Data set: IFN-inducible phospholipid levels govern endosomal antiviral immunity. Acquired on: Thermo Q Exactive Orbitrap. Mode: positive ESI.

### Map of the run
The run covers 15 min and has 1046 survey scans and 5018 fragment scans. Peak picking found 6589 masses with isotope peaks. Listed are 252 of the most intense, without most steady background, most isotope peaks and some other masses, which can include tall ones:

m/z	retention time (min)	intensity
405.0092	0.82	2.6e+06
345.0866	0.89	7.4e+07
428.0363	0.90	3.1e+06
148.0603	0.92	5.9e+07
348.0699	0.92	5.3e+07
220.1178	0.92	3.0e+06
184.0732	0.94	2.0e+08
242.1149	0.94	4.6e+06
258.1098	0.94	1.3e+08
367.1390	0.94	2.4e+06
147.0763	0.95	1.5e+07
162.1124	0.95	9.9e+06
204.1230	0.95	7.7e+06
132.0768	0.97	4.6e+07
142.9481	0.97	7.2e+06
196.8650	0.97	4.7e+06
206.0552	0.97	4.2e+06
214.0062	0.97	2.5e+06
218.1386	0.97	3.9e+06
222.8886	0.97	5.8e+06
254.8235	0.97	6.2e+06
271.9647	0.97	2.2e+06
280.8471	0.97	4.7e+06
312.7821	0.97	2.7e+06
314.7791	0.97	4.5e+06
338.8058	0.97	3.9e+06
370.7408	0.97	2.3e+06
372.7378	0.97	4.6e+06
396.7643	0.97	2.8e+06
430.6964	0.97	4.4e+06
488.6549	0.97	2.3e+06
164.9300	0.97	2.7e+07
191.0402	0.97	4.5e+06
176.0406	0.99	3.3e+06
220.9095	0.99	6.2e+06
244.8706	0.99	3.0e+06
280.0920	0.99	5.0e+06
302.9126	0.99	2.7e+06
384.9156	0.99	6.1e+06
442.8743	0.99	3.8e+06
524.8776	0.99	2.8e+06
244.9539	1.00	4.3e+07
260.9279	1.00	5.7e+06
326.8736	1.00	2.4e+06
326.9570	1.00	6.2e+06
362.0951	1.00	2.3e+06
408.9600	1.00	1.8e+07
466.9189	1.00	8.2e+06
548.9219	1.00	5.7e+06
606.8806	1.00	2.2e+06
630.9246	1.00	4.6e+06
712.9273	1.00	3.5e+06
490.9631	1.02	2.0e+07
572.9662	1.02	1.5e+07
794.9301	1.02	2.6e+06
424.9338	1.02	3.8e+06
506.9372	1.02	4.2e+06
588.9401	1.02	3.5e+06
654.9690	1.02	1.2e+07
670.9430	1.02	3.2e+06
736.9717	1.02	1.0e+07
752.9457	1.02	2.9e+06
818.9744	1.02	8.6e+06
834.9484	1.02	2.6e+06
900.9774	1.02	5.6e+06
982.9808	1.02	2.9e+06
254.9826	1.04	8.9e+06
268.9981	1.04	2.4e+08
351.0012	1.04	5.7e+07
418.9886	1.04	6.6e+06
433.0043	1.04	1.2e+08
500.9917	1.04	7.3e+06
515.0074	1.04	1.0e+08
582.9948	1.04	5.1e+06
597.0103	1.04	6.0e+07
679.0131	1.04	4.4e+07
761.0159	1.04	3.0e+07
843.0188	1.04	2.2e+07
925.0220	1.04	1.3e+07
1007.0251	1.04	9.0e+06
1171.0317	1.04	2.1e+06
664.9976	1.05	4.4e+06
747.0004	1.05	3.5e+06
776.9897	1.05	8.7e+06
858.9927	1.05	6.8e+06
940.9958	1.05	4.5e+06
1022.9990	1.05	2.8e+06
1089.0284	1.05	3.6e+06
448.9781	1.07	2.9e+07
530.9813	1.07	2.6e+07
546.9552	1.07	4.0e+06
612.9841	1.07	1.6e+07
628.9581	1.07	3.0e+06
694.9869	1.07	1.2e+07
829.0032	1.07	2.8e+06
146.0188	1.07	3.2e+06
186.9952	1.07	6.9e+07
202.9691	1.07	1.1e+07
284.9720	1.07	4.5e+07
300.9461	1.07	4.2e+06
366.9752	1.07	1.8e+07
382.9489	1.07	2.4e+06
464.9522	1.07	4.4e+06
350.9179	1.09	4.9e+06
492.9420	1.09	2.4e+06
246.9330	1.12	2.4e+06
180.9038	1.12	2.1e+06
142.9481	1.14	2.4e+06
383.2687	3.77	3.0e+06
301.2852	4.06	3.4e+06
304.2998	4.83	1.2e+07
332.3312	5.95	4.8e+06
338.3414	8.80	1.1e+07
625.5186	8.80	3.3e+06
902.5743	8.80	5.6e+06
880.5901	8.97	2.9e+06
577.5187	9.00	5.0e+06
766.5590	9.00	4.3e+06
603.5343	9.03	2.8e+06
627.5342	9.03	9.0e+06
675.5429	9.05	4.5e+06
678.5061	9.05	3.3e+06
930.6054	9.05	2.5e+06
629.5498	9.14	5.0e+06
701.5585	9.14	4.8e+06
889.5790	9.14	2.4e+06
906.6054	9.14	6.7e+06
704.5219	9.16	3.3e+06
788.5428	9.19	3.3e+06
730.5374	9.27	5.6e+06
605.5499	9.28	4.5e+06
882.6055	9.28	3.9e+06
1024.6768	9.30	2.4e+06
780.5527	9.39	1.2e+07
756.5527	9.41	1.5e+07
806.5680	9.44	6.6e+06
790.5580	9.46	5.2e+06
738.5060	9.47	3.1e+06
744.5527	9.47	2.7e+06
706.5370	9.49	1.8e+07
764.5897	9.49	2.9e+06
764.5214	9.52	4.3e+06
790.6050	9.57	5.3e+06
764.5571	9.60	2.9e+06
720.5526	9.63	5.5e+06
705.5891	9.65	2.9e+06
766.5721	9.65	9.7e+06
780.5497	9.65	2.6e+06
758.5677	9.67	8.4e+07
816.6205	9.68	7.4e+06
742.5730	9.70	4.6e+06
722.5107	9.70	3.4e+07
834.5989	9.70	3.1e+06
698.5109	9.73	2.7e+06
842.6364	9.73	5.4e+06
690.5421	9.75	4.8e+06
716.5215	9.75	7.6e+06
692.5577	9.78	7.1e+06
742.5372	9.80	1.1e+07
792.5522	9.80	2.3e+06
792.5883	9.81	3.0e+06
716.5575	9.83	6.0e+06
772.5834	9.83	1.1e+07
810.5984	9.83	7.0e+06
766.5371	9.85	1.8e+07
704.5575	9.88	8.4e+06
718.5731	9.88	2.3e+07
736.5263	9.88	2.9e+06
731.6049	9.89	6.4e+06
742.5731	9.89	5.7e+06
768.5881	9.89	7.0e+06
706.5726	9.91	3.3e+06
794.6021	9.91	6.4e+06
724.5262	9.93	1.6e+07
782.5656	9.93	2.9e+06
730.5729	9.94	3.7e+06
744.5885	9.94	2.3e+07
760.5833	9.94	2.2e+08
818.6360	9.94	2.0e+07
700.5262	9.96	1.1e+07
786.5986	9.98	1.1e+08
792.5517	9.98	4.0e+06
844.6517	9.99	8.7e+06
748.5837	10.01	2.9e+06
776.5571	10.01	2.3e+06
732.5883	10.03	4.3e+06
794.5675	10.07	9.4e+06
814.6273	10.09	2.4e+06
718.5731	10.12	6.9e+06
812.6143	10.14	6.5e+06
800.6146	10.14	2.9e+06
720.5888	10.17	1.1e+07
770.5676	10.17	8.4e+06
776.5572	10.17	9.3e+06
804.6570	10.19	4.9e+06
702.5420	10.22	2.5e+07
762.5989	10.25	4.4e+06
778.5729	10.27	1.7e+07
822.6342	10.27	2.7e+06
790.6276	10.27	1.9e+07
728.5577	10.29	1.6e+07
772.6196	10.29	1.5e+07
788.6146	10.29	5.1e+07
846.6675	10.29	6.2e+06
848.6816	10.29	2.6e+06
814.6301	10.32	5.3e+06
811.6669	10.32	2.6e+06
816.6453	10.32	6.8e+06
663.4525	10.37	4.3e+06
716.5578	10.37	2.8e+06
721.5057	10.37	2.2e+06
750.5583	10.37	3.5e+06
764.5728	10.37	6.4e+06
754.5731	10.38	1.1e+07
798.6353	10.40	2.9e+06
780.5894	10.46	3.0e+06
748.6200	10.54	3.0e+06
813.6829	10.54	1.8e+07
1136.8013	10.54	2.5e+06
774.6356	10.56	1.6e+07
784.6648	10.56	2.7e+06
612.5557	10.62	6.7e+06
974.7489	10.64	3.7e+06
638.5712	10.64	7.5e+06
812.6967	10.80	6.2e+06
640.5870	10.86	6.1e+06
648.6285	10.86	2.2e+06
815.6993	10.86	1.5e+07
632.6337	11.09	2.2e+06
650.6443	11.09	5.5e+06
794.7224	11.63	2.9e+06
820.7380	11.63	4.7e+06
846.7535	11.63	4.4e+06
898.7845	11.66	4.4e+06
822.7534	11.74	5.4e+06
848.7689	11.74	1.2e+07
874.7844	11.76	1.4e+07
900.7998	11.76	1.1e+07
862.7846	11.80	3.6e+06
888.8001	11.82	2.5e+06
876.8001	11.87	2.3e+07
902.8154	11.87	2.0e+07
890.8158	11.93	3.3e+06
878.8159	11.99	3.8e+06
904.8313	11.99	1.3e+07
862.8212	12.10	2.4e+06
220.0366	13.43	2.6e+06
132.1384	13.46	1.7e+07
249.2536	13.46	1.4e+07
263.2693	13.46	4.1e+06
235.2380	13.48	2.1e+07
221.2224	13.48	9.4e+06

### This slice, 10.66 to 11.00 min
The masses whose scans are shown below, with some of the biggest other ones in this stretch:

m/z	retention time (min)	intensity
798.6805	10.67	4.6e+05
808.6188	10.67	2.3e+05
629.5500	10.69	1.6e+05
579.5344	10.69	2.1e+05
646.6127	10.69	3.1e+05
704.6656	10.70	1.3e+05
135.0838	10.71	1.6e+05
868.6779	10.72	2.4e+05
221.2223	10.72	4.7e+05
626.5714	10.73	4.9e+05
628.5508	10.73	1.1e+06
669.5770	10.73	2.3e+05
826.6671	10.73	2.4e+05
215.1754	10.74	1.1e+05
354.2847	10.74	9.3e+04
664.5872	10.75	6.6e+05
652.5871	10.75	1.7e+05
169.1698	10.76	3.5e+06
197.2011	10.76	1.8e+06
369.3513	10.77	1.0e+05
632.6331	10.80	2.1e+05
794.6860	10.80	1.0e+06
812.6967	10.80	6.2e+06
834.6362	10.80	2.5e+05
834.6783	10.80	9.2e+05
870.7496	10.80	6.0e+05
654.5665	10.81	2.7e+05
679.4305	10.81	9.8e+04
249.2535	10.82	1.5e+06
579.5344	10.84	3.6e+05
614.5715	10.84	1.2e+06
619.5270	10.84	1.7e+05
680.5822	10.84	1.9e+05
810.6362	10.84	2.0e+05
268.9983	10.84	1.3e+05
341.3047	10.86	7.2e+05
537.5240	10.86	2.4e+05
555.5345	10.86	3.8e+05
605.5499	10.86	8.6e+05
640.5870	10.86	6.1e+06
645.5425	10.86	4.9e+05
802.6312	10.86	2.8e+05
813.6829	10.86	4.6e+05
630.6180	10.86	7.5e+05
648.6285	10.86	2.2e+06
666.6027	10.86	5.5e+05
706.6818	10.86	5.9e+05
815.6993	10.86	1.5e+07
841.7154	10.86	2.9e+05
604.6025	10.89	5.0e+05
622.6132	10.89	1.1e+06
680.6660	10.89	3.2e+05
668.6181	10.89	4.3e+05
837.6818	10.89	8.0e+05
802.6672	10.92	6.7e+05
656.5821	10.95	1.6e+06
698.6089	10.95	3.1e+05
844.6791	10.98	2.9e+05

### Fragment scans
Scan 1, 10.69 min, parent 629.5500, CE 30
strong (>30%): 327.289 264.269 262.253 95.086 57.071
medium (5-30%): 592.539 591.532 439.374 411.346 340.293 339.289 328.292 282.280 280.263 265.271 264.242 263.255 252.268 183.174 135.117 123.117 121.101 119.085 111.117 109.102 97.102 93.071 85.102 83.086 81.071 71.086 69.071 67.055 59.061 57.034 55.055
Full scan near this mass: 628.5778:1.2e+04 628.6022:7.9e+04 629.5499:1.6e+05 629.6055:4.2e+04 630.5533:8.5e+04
Small ions: 135.117 C10H15+, 123.117 C9H15+, 121.101 C9H13+, 119.085 C9H11+, 111.117 C8H15+, 109.102 C8H13+, 97.102 C7H13+, 95.086 C7H11+, 93.071 C7H9+, 85.102 C6H13+, 83.086 C6H11+, 81.071 C6H9+, 71.086 C5H11+, 69.071 C5H9+, 67.055 C5H7+, 59.061 C2H7N2+, 57.071 C4H9+, 57.034 C3H5O+.

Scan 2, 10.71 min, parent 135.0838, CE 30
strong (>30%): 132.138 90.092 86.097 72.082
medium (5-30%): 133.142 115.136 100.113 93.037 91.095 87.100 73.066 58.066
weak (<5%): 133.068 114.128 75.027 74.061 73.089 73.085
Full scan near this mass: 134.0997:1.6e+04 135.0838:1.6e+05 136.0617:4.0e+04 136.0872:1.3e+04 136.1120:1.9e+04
Precursor loses C3H6 to 93.037. Small ions: 73.066 C4H9O+, 72.082 C4H10N+, 58.066 C3H8N+.

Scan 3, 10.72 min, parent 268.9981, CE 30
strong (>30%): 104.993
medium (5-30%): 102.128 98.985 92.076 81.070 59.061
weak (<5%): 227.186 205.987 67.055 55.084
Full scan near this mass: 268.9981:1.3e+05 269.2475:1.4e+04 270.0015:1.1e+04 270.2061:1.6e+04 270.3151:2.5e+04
Likely salt cluster ion: C6H9O6Na4+. Estimated probability 0.97.

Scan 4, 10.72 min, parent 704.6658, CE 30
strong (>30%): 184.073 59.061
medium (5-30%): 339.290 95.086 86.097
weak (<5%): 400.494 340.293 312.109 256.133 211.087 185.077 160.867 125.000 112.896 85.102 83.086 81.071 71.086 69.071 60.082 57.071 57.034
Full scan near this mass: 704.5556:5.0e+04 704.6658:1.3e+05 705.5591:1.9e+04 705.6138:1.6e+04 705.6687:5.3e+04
Small ions: 95.086 C7H11+, 86.097 C5H12N+, 59.061 C2H7N2+.

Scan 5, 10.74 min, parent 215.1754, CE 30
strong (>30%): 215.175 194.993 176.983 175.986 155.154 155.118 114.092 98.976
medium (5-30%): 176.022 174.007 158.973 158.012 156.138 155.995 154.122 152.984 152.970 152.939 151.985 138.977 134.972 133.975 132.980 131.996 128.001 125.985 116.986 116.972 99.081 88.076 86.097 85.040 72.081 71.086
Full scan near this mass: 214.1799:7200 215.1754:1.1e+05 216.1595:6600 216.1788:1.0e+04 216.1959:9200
Composition C11H23N2O2+; not identified further. A better scan would help confirm this. Much of the strong signal is not assigned to this ion.

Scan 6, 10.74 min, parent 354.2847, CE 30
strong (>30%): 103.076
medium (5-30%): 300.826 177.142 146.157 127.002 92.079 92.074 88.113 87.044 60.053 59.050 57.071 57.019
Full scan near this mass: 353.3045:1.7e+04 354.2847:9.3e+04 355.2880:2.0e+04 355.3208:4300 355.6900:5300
C17H40NO6+; most likely C17H36O6 as [M+NH4]+. No structure assigned. Estimated probability 0.88. Likely class: Organooxygen compounds. A better scan would help confirm this.
Structure candidates for C17H36O6 [M+NH4]+, most likely first: CCCCOCCOCCOCOCCOCCOCCCC, p=38%; none of these, p=62%
Peak formulas, by exact mass: 103.076 C5H11O2+; 87.044 C4H7O2+; 59.050 C3H7O+; 57.071 C4H9+

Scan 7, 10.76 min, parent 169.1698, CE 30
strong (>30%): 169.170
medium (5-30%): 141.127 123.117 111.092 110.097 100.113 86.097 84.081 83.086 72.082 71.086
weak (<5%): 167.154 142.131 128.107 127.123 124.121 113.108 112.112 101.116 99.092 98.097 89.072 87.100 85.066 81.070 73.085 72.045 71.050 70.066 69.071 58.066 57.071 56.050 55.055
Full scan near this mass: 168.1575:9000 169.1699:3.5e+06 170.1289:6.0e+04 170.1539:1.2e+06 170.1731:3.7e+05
Ion formula probably C10H21N2+. Estimated probability 0.56.
Peak formulas, by exact mass: 169.170 precursor; 127.123 C7H15N2+ loss of C3H6; 123.117 C9H15+ loss of CH6N2; 112.112 C7H14N+ loss of C3H7N; 111.092 C6H11N2+ loss of C4H10; 110.097 C7H12N+ loss of C3H9N; 100.113 C6H14N+ loss of C4H7N; 99.092 C5H11N2+ loss of C5H10; 98.097 C6H12N+ loss of C4H9N; 86.097 C5H12N+ loss of C5H9N; 84.081 C5H10N+ loss of C5H11N; 83.086 C6H11+ loss of C4H10N2; 81.070 C6H9+ loss of C4H12N2; 72.082 C4H10N+ loss of C6H11N; 71.086 C5H11+ loss of C5H10N2; 70.066 C4H8N+ loss of C6H13N; 58.066 C3H8N+ loss of C7H13N; 57.071 C4H9+ loss of C6H12N2; 56.050 C3H6N+ loss of C7H15N; 55.055 C4H7+ loss of C6H14N2

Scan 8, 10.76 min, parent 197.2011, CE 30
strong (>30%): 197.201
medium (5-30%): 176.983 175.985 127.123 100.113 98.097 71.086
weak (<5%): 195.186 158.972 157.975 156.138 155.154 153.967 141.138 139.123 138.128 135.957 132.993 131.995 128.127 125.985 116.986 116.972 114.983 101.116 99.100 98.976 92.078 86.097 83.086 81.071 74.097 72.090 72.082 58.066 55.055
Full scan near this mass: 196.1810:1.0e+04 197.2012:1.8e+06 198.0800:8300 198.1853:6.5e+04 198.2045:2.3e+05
C12H25N2+; most likely C12H24N2 as [M+H]+. No structure assigned. Estimated probability 0.80.
Peak formulas, by exact mass: 197.201 precursor; 155.154 C9H19N2+ loss of C3H6; 141.138 C8H17N2+ loss of C4H8; 139.123 C8H15N2+ loss of C4H10; 138.128 C9H16N+ loss of C3H9N; 127.123 C7H15N2+ loss of C5H10; 100.113 C6H14N+ loss of C6H11N; 98.097 C6H12N+ loss of C6H13N; 86.097 C5H12N+ loss of C7H13N; 83.086 C6H11+ loss of C6H14N2; 81.071 C6H9+ loss of C6H16N2; 74.097 C4H12N+ loss of C8H13N; 72.082 C4H10N+ loss of C8H15N; 71.086 C5H11+ loss of C7H14N2; 58.066 C3H8N+ loss of C9H17N; 55.055 C4H7+ loss of C8H18N2

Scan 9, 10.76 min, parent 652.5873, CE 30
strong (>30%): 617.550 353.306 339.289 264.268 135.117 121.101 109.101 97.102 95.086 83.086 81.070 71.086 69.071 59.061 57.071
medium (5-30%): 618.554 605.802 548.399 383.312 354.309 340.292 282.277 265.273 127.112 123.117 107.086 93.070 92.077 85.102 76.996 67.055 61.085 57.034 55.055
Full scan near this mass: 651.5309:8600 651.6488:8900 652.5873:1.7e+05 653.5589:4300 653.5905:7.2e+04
Fragments are those of a diacylglycerol. Mass fits DG 18:1_19:1, C40H74O5, as [M+NH4]+. Double-bond positions are not determined.
Peak formulas, by exact mass: 617.550 C40H73O4+ loss of H2O + NH3; 353.306 C22H41O3+; 339.289 C21H39O3+; 135.117 C10H15+; 127.112 C8H15O+; 123.117 C9H15+; 121.101 C9H13+; 109.101 C8H13+; 107.086 C8H11+; 97.102 C7H13+; 95.086 C7H11+; 93.070 C7H9+; 85.102 C6H13+; 83.086 C6H11+; 81.070 C6H9+; 71.086 C5H11+; 69.071 C5H9+; 67.055 C5H7+; 57.071 C4H9+; 57.034 C3H5O+; 55.055 C4H7+

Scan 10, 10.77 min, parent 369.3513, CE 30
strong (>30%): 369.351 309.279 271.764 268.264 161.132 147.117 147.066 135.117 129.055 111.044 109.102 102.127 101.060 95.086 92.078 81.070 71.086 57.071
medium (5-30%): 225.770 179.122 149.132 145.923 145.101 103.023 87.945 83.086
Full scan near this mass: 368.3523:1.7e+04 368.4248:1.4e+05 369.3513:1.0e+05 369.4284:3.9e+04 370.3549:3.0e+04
Composition C27H45+; not identified further. A better scan would help confirm this.

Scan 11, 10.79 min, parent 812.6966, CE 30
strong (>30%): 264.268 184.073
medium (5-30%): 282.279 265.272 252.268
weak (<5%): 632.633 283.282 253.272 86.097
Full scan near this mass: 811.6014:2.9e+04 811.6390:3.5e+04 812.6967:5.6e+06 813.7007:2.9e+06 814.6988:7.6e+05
[M+H]+ of HexCer 18:1;O2/24:0, C48H93NO8 (rule-based lipid annotation).
Peak formulas, by exact mass: 282.279 C18H36NO+; 264.268 C18H34N+; 252.268 C17H34N+

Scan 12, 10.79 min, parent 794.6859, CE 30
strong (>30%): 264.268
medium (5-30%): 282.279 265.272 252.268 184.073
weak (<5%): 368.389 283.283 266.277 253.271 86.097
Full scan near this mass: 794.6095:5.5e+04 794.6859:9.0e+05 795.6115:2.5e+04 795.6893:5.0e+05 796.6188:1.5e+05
Elutes with scan 11, and together they fit one molecule, C48H93NO8, as [M+H]+ there and [M+H-H2O]+ here. That would make the ion C48H92NO7+.

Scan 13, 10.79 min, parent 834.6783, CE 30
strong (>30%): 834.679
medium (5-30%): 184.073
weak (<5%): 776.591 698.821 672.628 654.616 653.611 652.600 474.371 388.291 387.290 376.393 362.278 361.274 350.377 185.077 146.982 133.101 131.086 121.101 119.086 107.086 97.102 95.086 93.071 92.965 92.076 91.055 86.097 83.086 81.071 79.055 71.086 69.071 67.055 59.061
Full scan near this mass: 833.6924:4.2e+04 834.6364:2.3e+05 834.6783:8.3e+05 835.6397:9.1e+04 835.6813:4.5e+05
Elutes with scan 11, and together they fit one molecule, C48H93NO8, as [M+H]+ there and [M+Na]+ here. Without that clue: Small ions: 133.101 C10H13+, 121.101 C9H13+, 119.086 C9H11+, 107.086 C8H11+, 95.086 C7H11+, 93.071 C7H9+, 91.055 C7H7+, 86.097 C5H12N+, 83.086 C6H11+, 81.071 C6H9+, 79.055 C6H7+, 67.055 C5H7+, 59.061 C2H7N2+.

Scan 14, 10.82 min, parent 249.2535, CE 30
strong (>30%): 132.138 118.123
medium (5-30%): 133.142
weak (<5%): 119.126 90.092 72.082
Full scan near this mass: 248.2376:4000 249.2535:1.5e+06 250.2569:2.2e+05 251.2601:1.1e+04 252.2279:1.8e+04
Small ions: 132.138 C7H18NO+, 118.123 C6H16NO+.

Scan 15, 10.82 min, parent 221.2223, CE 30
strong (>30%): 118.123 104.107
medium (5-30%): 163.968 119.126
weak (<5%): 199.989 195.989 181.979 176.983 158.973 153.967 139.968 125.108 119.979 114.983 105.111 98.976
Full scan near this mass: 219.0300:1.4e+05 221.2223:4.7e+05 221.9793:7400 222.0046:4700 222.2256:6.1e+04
Small ions: 118.123 C6H16NO+, 104.107 C5H14NO+. Commonly read as 104.107 (choline), though other structures fit.

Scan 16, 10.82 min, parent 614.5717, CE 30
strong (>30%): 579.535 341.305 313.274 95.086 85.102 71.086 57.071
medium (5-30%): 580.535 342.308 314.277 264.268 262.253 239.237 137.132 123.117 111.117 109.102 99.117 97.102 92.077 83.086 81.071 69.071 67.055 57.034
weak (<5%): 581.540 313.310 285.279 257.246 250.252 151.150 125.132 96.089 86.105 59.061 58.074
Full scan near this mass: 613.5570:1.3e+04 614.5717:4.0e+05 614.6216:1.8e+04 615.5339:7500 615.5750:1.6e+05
[M+NH4]+ of DG 16:0_18:0, C37H72O5 (rule-based lipid annotation).
Peak formulas, by exact mass: 579.535 C37H71O4+ loss of H2O + NH3; 341.305 C21H41O3+; 313.310 C20H41O2+; 313.274 C19H37O3+; 262.253 C18H32N+; 239.237 C16H31O+; 137.132 C10H17+; 123.117 C9H15+; 111.117 C8H15+; 109.102 C8H13+; 99.117 C7H15+; 97.102 C7H13+; 95.086 C7H11+; 85.102 C6H13+; 83.086 C6H11+; 81.071 C6H9+; 71.086 C5H11+; 69.071 C5H9+; 67.055 C5H7+; 57.071 C4H9+; 57.034 C3H5O+

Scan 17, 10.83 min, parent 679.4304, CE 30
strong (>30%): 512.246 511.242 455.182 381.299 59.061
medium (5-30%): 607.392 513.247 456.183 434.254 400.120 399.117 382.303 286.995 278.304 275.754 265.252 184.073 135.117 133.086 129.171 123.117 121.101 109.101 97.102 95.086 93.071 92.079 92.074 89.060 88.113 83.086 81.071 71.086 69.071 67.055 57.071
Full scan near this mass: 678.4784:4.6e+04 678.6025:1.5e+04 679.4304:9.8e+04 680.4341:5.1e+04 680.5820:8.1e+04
Small ions: 135.117 C10H15+, 123.117 C9H15+, 121.101 C9H13+, 109.101 C8H13+, 97.102 C7H13+, 95.086 C7H11+, 93.071 C7H9+, 89.060 C4H9O2+, 88.113 C5H14N+, 83.086 C6H11+, 81.071 C6H9+, 71.086 C5H11+, 69.071 C5H9+, 67.055 C5H7+, 59.061 C2H7N2+, 57.071 C4H9+. Commonly read as 89.060 (polyethylene glycol unit), though other structures fit.

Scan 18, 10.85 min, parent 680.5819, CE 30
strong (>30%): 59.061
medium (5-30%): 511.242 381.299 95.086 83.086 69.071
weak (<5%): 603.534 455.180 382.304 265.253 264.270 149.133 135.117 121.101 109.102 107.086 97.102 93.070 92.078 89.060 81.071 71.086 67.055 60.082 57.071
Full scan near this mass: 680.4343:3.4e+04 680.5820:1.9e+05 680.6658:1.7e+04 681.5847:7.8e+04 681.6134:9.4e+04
Ion formula probably C41H78NO6+. Much of the strong signal is not assigned to this ion.

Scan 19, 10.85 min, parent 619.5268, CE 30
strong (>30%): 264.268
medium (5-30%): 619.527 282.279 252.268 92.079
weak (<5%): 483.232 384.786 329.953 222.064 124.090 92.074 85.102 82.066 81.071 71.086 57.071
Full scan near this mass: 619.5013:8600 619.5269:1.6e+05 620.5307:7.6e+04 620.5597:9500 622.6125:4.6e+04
Comes out with scan 16, and the two masses fit one molecule, C37H72O5, as [M+NH4]+ there and [M+Na]+ here. The ion is then C37H72NaO5+.

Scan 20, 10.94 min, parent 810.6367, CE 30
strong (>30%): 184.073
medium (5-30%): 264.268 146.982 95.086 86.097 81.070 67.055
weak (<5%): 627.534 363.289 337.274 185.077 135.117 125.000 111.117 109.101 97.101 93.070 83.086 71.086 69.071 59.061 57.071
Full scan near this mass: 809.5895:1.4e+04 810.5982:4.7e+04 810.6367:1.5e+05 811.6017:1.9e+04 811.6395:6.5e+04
C47H89NO7P+; most likely C47H88NO7P as [M+H]+. No structure assigned. Estimated probability 0.75. Likely class: Glycerophospholipids.
Peak formulas, by exact mass: 184.073 C5H15NO4P+; 95.086 C7H11+; 86.097 C5H12N+; 81.070 C6H9+; 71.086 C5H11+; 69.071 C5H9+; 67.055 C5H7+; 57.071 C4H9+

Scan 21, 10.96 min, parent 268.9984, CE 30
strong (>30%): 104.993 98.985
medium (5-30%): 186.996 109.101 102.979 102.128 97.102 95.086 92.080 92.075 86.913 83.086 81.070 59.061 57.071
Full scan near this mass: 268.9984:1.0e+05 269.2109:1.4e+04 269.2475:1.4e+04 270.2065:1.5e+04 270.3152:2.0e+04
Likely salt cluster ion: C6H9O6Na4+. Estimated probability 0.97.

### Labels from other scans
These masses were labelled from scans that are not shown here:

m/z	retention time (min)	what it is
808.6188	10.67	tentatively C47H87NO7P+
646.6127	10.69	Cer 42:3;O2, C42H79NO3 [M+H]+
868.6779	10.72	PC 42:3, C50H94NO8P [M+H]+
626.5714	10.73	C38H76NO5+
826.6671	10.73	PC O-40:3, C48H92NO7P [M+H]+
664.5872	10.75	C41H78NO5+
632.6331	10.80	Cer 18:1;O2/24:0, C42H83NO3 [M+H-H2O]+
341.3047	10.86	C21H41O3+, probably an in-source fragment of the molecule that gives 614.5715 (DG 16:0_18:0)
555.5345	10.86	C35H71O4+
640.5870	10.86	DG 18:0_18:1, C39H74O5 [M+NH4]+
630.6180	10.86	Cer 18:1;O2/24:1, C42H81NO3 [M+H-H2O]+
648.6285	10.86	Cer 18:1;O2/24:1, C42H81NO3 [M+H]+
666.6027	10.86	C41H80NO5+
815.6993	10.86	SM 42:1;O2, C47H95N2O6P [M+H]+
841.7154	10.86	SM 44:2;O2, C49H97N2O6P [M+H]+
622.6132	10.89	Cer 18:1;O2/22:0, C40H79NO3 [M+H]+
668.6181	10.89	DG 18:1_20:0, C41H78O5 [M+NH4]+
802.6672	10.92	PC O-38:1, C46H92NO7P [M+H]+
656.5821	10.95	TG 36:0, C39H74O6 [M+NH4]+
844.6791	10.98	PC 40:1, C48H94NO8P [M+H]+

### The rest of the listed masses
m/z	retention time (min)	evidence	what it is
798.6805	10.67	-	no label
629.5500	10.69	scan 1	no label
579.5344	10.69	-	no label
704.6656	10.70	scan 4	no label
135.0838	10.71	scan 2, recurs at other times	no label (perhaps background, or a peak's tail)
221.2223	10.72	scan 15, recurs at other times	no label (perhaps background, or a peak's tail)
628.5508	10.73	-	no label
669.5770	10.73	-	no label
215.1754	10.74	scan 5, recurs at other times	probably C11H23N2O2+ (the spectrum may be mixed) (perhaps background, or a peak's tail)
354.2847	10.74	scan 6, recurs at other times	probably C17H36O6 [M+NH4]+ (perhaps background, or a peak's tail)
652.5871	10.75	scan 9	DG 18:1_19:1, C40H74O5 [M+NH4]+
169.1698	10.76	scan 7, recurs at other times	tentatively C10H21N2+ (perhaps background, or a peak's tail)
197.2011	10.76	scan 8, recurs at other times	probably C12H24N2 [M+H]+ (perhaps background, or a peak's tail)
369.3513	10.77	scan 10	probably C27H45+
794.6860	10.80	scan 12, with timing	probably [M+H-H2O]+ of the molecule that gives 812.6967 (HexCer 18:1;O2/24:0)
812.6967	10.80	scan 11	HexCer 18:1;O2/24:0, C48H93NO8 [M+H]+
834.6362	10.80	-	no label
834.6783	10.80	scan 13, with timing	probably [M+Na]+ of the molecule that gives 812.6967 (HexCer 18:1;O2/24:0)
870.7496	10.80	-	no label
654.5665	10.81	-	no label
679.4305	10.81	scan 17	no label
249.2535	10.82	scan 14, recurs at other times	no label (perhaps background, or a peak's tail)
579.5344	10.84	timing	probably [M+H-H2O]+ of the molecule that gives 614.5715 (DG 16:0_18:0)
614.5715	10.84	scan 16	DG 16:0_18:0, C37H72O5 [M+NH4]+
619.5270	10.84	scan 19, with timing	probably [M+Na]+ of the molecule that gives 614.5715 (DG 16:0_18:0)
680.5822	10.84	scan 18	tentatively C41H78NO6+ (the spectrum may be mixed)
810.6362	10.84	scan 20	probably C47H88NO7P [M+H]+
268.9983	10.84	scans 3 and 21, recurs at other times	probably a salt cluster ion (perhaps background, or a peak's tail)
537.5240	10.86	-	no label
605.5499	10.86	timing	probably [M+H-H2O]+ of the molecule that gives 640.5870 (DG 18:0_18:1)
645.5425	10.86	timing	probably [M+Na]+ of the molecule that gives 640.5870 (DG 18:0_18:1)
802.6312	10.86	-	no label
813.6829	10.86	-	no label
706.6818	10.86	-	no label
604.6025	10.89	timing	probably [M+H-H2O]+ of the molecule that gives 622.6132 (Cer 18:1;O2/22:0)
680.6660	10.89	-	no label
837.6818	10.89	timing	probably [M+Na]+ of the molecule that gives 815.6993 (SM 42:1;O2)
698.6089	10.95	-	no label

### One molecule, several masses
- At 10.80 min, 3 masses probably come from one molecule, HexCer 18:1;O2/24:0 (C48H93NO8): 812.6967 [M+H]+, 834.6783 [M+Na]+ and 794.6860 [M+H-H2O]+.
- At 10.84 min, 4 masses probably come from one molecule, DG 16:0_18:0 (C37H72O5): 614.5715 [M+NH4]+, 619.5270 [M+Na]+, 579.5344 [M+H-H2O]+ and 341.3047 fragment.
- At 10.86 min, 3 masses probably come from one molecule, DG 18:0_18:1 (C39H74O5): 640.5870 [M+NH4]+, 645.5425 [M+Na]+ and 605.5499 [M+H-H2O]+.
- At 10.86 min, 2 masses probably come from one molecule, SM 42:1;O2 (C47H95N2O6P): 815.6993 [M+H]+ and 837.6818 [M+Na]+.
- At 10.89 min, 2 masses probably come from one molecule, Cer 18:1;O2/22:0 (C40H79NO3): 622.6132 [M+H]+ and 604.6025 [M+H-H2O]+.